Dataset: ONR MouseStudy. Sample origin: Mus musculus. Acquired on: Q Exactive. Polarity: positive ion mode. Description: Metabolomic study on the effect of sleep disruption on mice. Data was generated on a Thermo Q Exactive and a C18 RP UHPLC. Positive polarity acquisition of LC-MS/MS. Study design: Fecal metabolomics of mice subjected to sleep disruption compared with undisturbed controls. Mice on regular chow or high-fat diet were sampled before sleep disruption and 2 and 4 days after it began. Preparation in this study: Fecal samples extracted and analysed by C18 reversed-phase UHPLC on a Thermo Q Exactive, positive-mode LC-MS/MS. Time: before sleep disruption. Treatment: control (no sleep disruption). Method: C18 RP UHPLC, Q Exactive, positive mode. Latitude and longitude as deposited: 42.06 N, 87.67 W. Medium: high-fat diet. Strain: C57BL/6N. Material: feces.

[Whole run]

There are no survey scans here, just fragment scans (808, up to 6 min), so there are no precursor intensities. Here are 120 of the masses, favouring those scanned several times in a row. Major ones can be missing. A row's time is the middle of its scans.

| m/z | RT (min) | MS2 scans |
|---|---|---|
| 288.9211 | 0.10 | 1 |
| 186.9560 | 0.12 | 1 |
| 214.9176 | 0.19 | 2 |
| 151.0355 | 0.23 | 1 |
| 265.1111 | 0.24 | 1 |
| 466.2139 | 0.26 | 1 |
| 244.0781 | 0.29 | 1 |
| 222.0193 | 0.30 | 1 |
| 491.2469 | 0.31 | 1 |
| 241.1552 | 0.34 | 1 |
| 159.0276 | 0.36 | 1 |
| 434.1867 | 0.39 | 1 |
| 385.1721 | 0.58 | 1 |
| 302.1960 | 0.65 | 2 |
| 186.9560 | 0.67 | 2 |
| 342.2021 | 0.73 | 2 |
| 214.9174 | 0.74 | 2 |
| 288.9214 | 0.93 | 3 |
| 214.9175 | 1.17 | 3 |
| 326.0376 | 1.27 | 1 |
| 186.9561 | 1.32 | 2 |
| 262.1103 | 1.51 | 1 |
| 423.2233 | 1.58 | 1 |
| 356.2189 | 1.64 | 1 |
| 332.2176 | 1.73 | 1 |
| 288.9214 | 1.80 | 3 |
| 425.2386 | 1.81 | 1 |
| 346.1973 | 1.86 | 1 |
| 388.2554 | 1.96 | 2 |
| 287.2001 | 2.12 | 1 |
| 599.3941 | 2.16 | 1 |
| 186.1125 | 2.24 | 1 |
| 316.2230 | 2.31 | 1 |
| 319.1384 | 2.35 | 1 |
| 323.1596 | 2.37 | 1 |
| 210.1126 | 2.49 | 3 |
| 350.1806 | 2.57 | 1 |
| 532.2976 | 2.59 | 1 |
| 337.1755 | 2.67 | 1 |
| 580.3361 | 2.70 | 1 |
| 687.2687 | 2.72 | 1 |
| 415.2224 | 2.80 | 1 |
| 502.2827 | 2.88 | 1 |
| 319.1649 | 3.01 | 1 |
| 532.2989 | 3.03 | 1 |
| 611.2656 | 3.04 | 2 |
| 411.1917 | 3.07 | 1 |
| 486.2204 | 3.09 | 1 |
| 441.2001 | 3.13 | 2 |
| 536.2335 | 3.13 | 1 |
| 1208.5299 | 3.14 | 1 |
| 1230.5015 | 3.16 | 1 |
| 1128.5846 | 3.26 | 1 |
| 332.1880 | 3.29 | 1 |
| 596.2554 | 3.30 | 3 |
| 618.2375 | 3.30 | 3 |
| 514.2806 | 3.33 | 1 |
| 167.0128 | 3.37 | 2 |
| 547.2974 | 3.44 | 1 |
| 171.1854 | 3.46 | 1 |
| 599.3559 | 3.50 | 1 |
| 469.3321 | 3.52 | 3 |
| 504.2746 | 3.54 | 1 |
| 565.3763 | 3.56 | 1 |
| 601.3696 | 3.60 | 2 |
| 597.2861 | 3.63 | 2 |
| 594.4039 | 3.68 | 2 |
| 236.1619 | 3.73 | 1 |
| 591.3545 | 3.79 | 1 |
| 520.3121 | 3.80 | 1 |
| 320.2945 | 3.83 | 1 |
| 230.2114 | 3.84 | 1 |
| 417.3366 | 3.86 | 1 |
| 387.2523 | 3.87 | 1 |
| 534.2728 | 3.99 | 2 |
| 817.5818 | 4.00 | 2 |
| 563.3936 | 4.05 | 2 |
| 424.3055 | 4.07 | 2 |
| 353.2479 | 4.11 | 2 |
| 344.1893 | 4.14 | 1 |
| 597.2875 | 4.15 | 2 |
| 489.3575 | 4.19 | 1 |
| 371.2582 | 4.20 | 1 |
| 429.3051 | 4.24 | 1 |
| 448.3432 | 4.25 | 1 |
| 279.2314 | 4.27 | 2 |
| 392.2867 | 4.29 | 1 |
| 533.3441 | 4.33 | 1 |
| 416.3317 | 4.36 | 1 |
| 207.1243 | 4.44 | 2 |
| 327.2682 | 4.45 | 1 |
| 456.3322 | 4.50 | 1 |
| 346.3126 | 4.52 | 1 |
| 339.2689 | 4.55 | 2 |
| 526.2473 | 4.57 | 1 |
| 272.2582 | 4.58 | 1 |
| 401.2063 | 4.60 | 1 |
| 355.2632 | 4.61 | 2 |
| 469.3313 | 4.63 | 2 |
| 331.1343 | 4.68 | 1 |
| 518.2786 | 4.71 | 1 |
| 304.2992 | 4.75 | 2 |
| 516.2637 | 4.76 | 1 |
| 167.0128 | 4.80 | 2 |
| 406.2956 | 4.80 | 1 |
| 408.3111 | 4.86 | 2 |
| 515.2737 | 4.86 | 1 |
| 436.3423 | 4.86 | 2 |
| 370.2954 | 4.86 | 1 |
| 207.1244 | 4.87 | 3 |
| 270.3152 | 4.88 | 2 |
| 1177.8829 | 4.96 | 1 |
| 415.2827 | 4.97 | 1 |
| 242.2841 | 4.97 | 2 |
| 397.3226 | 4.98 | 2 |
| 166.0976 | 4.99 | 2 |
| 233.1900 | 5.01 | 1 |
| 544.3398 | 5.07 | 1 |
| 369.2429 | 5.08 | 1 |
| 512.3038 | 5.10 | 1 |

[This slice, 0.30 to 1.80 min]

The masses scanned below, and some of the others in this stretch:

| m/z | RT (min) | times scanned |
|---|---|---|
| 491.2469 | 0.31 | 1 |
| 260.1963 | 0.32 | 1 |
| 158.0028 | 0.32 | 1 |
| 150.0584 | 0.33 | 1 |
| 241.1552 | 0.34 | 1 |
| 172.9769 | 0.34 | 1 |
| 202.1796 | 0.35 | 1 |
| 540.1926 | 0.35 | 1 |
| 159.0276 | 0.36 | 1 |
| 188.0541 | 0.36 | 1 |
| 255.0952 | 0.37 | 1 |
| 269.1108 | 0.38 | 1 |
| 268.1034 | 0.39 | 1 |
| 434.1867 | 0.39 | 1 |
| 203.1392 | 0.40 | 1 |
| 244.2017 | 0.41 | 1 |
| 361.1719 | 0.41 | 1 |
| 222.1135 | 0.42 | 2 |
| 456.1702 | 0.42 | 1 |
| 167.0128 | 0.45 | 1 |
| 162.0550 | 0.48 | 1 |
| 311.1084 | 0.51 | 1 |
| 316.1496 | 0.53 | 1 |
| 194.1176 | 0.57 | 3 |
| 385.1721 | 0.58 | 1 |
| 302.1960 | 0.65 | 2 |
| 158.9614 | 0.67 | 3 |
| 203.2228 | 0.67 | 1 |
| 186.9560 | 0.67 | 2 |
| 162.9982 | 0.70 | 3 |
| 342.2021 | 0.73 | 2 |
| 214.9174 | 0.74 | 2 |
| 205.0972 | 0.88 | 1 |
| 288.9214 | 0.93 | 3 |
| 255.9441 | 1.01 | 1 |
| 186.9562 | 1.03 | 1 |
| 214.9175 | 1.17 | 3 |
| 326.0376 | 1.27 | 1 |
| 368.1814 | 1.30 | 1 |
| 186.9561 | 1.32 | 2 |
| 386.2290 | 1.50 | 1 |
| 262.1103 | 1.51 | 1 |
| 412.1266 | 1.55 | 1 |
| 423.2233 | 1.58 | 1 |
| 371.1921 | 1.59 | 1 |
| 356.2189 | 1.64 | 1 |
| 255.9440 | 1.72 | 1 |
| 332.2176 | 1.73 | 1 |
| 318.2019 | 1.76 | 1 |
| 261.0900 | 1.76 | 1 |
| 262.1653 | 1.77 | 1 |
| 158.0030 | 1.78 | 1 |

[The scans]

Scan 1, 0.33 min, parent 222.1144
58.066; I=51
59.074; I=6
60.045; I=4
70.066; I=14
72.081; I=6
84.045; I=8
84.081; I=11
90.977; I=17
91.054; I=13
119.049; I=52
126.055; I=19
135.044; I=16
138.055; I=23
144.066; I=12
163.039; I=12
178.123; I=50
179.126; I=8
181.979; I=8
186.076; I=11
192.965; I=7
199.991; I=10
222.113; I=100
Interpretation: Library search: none. No formula scored well. Low-mass fragments fit 144.066 C6H10NO3+, 91.054 C7H7+, 84.081 C5H10N+, 84.045 C4H6NO+, 72.081 C4H10N+, 70.066 C4H8N+, 60.045 C2H6NO+, 58.066 C3H8N+. Commonly read as 91.054 (benzyl or tropylium), 84.081 (lysine or pipecolate immonium), 84.045 (glutamate or glutamine fragment), though other structures fit.

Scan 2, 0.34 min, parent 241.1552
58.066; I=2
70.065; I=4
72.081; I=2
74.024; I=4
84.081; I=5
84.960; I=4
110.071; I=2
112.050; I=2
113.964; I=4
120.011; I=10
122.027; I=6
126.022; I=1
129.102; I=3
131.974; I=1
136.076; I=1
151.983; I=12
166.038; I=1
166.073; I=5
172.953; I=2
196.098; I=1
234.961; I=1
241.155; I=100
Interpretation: Ion formula probably C12H21N2O3+. This scan alone may not settle the call.

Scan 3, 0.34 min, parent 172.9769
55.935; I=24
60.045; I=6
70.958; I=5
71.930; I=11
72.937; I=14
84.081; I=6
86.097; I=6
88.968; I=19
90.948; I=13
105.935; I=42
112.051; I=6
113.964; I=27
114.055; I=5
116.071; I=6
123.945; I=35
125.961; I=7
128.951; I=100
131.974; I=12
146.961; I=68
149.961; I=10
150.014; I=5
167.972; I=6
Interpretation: Likely inorganic or metal-containing ion.

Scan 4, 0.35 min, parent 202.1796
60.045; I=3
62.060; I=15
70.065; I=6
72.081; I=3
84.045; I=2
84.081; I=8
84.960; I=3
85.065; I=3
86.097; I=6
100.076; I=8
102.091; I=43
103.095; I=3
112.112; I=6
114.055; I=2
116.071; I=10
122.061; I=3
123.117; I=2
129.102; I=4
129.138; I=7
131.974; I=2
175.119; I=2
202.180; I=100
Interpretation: Likely 4-Hydroxy-1-(2-hydroxyethyl)-2,2,6,6-tetramethylpiperidine, CC1(C)CC(O)CC(C)(C)N1CCO (C11H23NO2, [M+H]+).
Annotated peaks:
  m/z 202.180 precursor
  m/z 123.117 C9H15+
  m/z 116.071 C5H10NO2+
  m/z 112.112 C7H14N+
  m/z 102.091 C5H12NO+
  m/z 100.076 C5H10NO+
  m/z 86.097 C5H12N+
  m/z 85.065 C5H9O+
  m/z 84.081 C5H10N+ tetrahydropyridinium (piperidine type)
  m/z 84.045 C4H6NO+
  m/z 72.081 C4H10N+
  m/z 70.065 C4H8N+
  m/z 62.060 C2H8NO+
  m/z 60.045 C2H6NO+
Candidates for C11H23NO2 [M+H]+, with the chance of each:
  4-Hydroxy-1-(2-hydroxyethyl)-2,2,6,6-tetramethylpiperidine, CC1(C)CC(O)CC(C)(C)N1CCO (0.78)
  other (0.22)

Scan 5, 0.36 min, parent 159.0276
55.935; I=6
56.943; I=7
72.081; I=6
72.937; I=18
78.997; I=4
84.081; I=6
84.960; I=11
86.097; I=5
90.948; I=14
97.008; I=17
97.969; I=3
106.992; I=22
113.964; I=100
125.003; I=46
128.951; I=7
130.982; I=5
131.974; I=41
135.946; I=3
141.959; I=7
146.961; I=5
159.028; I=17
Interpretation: Likely inorganic or metal-containing ion.

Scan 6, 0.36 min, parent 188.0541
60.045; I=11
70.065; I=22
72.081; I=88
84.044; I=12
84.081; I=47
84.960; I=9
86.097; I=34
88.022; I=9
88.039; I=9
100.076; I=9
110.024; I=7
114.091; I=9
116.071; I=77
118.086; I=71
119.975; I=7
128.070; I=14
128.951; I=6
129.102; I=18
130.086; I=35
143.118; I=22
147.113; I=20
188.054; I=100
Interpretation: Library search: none. No formula scored well. Low-mass fragments fit 116.071 C5H10NO2+, 110.024 C5H4NO2+, 88.039 C3H6NO2+, 84.081 C5H10N+, 84.044 C4H6NO+, 70.065 C4H8N+, 60.045 C2H6NO+. Commonly read as 84.081 (lysine or pipecolate immonium), 70.065 (proline immonium), though other structures fit.

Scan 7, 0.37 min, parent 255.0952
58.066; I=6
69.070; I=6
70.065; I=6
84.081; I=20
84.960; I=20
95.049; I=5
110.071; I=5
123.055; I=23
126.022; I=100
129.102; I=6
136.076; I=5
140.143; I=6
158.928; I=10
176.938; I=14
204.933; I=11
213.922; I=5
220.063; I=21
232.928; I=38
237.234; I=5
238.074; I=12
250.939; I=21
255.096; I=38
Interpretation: Composition C9H16N2NaO5+; not identified further. This ion alone may not settle the call.

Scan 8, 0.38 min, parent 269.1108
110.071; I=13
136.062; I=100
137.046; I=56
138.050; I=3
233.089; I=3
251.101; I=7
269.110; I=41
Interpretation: Composition C10H18N2NaO5+; not identified further. This ion alone may not settle the call.

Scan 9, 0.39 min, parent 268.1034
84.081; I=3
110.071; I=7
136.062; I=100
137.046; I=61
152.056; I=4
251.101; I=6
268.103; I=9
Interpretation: Likely Adenosine, Nc1ncnc2c1ncn2C1OC(CO)C(O)C1O (C10H13N5O4, [M+H]+). Likely class: Purine nucleosides.
Annotated peaks:
  m/z 268.103 precursor
  m/z 137.046 C5H5N4O+
  m/z 136.062 C5H6N5+ protonated adenine
  m/z 110.071 C5H8N3+
Candidates for C10H13N5O4 [M+H]+, with the chance of each:
  Adenosine, Nc1ncnc2c1ncn2C1OC(CO)C(O)C1O (0.90)
  other (0.10)

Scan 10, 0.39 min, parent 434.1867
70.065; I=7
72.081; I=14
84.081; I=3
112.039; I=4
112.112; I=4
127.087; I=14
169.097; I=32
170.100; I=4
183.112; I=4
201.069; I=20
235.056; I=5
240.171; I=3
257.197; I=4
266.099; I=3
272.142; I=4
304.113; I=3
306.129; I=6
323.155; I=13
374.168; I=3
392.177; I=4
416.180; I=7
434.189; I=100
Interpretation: C17H32N5O4S2+; most likely C17H31N5O4S2 as [M+H]+. No structure assigned. Likely class: Carboxylic acids and derivatives.
Annotated peaks:
  m/z 434.189 precursor
  m/z 416.180 C17H30N5O3S2+
  m/z 392.177 C15H30N5O3S2+
  m/z 374.168 C15H28N5O2S2+
  m/z 323.155 C15H23N4O2S+
  m/z 306.129 C15H20N3O2S+
  m/z 272.142 C12H22N3O2S+
  m/z 266.099 C9H20N3O2S2+
  m/z 257.197 C12H25N4O2+
  m/z 240.171 C12H22N3O2+
  m/z 235.056 C8H15N2O2S2+
  m/z 183.112 C9H15N2O2+
  m/z 169.097 C8H13N2O2+
  m/z 127.087 C6H11N2O+
  m/z 112.112 C7H14N+
  m/z 112.039 C5H6NO2+
  m/z 84.081 C5H10N+
  m/z 72.081 C4H10N+
  m/z 70.065 C4H8N+

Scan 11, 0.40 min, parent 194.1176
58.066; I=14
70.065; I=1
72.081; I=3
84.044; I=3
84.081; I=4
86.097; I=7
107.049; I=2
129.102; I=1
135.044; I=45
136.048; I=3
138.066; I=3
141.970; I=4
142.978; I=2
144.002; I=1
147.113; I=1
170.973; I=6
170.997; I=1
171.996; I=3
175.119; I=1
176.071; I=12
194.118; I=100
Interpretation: C11H16NO2+; most likely C11H15NO2 as [M+H]+. No structure assigned.
Annotated peaks:
  m/z 194.118 precursor
  m/z 135.044 C8H7O2+
  m/z 86.097 C5H12N+
  m/z 84.081 C5H10N+
  m/z 84.044 C4H6NO+
  m/z 72.081 C4H10N+
  m/z 58.066 C3H8N+

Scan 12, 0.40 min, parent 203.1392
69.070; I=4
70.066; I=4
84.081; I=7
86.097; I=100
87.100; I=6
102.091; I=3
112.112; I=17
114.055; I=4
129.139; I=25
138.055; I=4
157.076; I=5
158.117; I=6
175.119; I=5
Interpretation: Ion formula probably C9H19N2O3+. This spectrum alone may not be enough to confirm it.
Annotated peaks:
  m/z 158.117 C8H16NO2+
  m/z 129.139 C7H17N2+
  m/z 112.112 C7H14N+
  m/z 86.097 C5H12N+
  m/z 84.081 C5H10N+
  m/z 70.066 C4H8N+
  m/z 69.070 C5H9+

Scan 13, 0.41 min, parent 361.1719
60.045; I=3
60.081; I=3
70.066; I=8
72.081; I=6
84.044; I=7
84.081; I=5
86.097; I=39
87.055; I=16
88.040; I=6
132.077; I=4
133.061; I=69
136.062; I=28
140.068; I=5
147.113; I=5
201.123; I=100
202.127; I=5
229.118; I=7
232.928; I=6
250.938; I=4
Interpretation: C14H25N4O7+; most likely C14H24N4O7 as [M+H]+. No structure assigned.
Annotated peaks:
  m/z 229.118 C10H17N2O4+
  m/z 201.123 C9H17N2O3+
  m/z 147.113 C6H15N2O2+
  m/z 133.061 C4H9N2O3+
  m/z 132.077 C4H10N3O2+
  m/z 88.040 C3H6NO2+
  m/z 87.055 C3H7N2O+
  m/z 86.097 C5H12N+
  m/z 84.081 C5H10N+
  m/z 84.044 C4H6NO+
  m/z 72.081 C4H10N+
  m/z 70.066 C4H8N+
Candidates for C14H24N4O7 [M+H]+, with the chance of each:
  Asp-Leu-Asn, CC(C)CC(NC(=O)C(N)CC(=O)O)C(=O)NC(CC(N)=O)C(=O)O (0.15)
  other (0.85)

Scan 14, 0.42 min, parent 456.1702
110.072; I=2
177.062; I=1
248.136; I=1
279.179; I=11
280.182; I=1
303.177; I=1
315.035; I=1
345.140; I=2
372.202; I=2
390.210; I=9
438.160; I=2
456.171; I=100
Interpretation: Comes out with scan 10, and the two masses fit one molecule, C17H31N5O4S2, as [M+H]+ there and [M+Na]+ here. The ion is then C17H31N5NaO4S2+.
Annotated peaks:
  m/z 456.171 precursor
  m/z 438.160 C17H29N5NaO3S2+
  m/z 390.210 C17H29N5NaO4+
  m/z 279.179 C12H24N4NaO2+
  m/z 177.062 C4H9N4O4+
  m/z 110.072 C5H8N3+

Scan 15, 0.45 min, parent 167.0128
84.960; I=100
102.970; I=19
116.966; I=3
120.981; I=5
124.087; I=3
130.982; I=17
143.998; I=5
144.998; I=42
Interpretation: Likely inorganic or metal-containing ion.

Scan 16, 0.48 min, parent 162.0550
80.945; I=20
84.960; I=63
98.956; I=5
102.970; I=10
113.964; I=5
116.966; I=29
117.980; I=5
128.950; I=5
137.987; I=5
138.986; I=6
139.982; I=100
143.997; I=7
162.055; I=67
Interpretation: Reads as magnesium adduct ion (MgC3H12N3OS+).

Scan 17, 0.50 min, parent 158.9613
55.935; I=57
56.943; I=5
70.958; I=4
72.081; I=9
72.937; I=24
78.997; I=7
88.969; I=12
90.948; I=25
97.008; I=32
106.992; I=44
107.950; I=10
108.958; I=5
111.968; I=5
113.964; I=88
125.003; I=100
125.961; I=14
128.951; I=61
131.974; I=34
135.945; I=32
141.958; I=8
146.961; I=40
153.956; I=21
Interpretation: Likely salt cluster ion.

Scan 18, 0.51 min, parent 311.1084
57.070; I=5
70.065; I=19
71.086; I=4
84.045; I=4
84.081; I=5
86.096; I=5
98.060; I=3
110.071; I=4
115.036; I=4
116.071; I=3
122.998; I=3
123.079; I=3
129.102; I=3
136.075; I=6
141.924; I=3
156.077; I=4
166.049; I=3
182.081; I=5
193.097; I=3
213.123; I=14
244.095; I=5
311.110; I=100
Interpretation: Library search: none. No formula scored well. Low-mass fragments fit 156.077 C6H10N3O2+, 116.071 C5H10NO2+, 110.071 C5H8N3+, 98.060 C5H8NO+, 86.096 C5H12N+, 84.081 C5H10N+, 84.045 C4H6NO+, 71.086 C5H11+, 70.065 C4H8N+, 57.070 C4H9+. Commonly read as 110.071 (histidine immonium), 86.096 (leucine or isoleucine immonium), 84.081 (lysine or pipecolate immonium), though other structures fit.

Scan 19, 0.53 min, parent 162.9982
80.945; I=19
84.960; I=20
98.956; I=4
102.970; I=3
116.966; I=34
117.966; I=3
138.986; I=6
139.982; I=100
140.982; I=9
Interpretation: Likely inorganic or metal-containing ion.

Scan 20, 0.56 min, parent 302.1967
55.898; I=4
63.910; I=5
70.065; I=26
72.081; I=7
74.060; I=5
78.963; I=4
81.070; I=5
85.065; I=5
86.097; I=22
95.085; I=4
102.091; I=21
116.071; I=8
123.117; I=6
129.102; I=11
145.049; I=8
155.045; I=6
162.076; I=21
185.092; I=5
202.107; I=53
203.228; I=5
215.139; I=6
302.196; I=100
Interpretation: Tentatively CC1(C)CC(OC(=O)CCC(=O)O)CC(C)(C)N1CCO (C15H27NO5, [M+H]+). This scan alone may not settle the call.
Annotated peaks:
  m/z 302.196 precursor
  m/z 202.107 C9H16NO4+
  m/z 162.076 C6H12NO4+
  m/z 145.049 C6H9O4+
  m/z 123.117 C9H15+
  m/z 116.071 C5H10NO2+
  m/z 102.091 C5H12NO+
  m/z 86.097 C5H12N+
  m/z 85.065 C5H9O+
  m/z 81.070 C6H9+
  m/z 74.060 C3H8NO+
  m/z 72.081 C4H10N+
  m/z 70.065 C4H8N+
Candidates for C15H27NO5 [M+H]+, with the chance of each:
  CC1(C)CC(OC(=O)CCC(=O)O)CC(C)(C)N1CCO (0.56)
  CC1(C)CC(O)CC(C)(C)N1CCOC(=O)CCC(=O)O (0.04)
  CCON1C(C)(C)CC(OC(=O)CCC(=O)O)CC1(C)C (0.03)
  CC(O)N1C(C)(C)CC(OC(=O)CCC(=O)O)CC1(C)C (0.03)
  other (0.34)

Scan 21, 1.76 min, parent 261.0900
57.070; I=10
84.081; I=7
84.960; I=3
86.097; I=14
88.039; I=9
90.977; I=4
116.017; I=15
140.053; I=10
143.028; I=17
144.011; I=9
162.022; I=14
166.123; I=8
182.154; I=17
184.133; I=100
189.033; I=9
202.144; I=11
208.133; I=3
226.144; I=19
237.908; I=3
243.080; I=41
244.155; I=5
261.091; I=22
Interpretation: Ion formula probably C10H17N2O4S+. This spectrum alone may not be enough to confirm it.

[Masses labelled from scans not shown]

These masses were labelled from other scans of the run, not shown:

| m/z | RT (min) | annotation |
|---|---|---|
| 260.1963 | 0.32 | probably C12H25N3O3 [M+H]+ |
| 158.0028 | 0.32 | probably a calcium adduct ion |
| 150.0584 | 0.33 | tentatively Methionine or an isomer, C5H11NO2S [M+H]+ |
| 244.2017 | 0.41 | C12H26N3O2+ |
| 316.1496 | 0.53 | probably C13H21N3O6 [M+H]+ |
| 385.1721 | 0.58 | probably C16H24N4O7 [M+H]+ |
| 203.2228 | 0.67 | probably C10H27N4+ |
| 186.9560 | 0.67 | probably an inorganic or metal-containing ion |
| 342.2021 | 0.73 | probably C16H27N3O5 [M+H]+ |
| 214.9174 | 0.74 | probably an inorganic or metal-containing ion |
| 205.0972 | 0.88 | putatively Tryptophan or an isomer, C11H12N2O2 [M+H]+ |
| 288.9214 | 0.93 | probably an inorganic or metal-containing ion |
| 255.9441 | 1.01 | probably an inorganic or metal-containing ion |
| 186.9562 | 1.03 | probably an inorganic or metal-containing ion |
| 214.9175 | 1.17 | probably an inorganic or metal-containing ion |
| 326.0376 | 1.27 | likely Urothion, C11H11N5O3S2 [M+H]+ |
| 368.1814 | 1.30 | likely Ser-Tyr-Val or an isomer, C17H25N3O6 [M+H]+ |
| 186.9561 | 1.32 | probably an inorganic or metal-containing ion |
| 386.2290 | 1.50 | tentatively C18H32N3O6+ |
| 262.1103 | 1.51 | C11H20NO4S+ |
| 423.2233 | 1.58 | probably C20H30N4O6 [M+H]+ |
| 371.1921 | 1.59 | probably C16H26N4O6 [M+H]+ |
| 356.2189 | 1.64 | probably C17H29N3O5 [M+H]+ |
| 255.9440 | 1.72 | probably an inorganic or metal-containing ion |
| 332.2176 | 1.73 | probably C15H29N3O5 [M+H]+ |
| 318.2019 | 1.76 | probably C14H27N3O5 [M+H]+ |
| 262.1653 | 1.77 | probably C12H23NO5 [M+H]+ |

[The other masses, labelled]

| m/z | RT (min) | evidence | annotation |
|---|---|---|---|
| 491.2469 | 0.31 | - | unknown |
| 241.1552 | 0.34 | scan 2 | tentatively C12H21N2O3+ |
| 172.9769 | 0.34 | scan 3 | probably an inorganic or metal-containing ion |
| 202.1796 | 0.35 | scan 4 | likely 4-Hydroxy-1-(2-hydroxyethyl)-2,2,6,6-tetramethylpiperidine, C11H23NO2 [M+H]+, usually a lab contaminant |
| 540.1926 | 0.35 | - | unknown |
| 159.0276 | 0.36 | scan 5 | probably an inorganic or metal-containing ion |
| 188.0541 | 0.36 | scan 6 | unknown |
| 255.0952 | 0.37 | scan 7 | probably C9H16N2NaO5+ |
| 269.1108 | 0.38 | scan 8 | probably C10H18N2NaO5+ |
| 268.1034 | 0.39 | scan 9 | likely Adenosine, C10H13N5O4 [M+H]+ |
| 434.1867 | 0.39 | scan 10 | probably C17H31N5O4S2 [M+H]+ |
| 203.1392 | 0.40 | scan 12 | tentatively C9H19N2O3+ |
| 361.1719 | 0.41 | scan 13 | probably C14H24N4O7 [M+H]+ |
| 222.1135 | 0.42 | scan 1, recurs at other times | unknown (perhaps background, or a peak's tail) |
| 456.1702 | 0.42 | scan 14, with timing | probably [M+Na]+ of the molecule that gives 434.1867 (C17H31N5O4S2) |
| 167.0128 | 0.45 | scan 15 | probably an inorganic or metal-containing ion |
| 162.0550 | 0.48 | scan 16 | probably a magnesium adduct ion |
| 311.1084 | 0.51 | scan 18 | unknown |
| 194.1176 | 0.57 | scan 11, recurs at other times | probably C11H15NO2 [M+H]+ (perhaps background, or a peak's tail) |
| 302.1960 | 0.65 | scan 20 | tentatively CC1(C)CC(OC(=O)CCC(=O)O)CC(C)(C)N1CCO, C15H27NO5 [M+H]+, usually a lab contaminant |
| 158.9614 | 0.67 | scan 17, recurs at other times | probably a salt cluster ion (perhaps background, or a peak's tail) |
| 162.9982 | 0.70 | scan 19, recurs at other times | probably an inorganic or metal-containing ion (perhaps background, or a peak's tail) |
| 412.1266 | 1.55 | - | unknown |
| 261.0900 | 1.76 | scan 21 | tentatively C10H17N2O4S+ |
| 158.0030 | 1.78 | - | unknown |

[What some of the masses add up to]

- At 0.39 min, 2 masses probably come from one molecule, C17H31N5O4S2: 434.1867 [M+H]+ and 456.1702 [M+Na]+.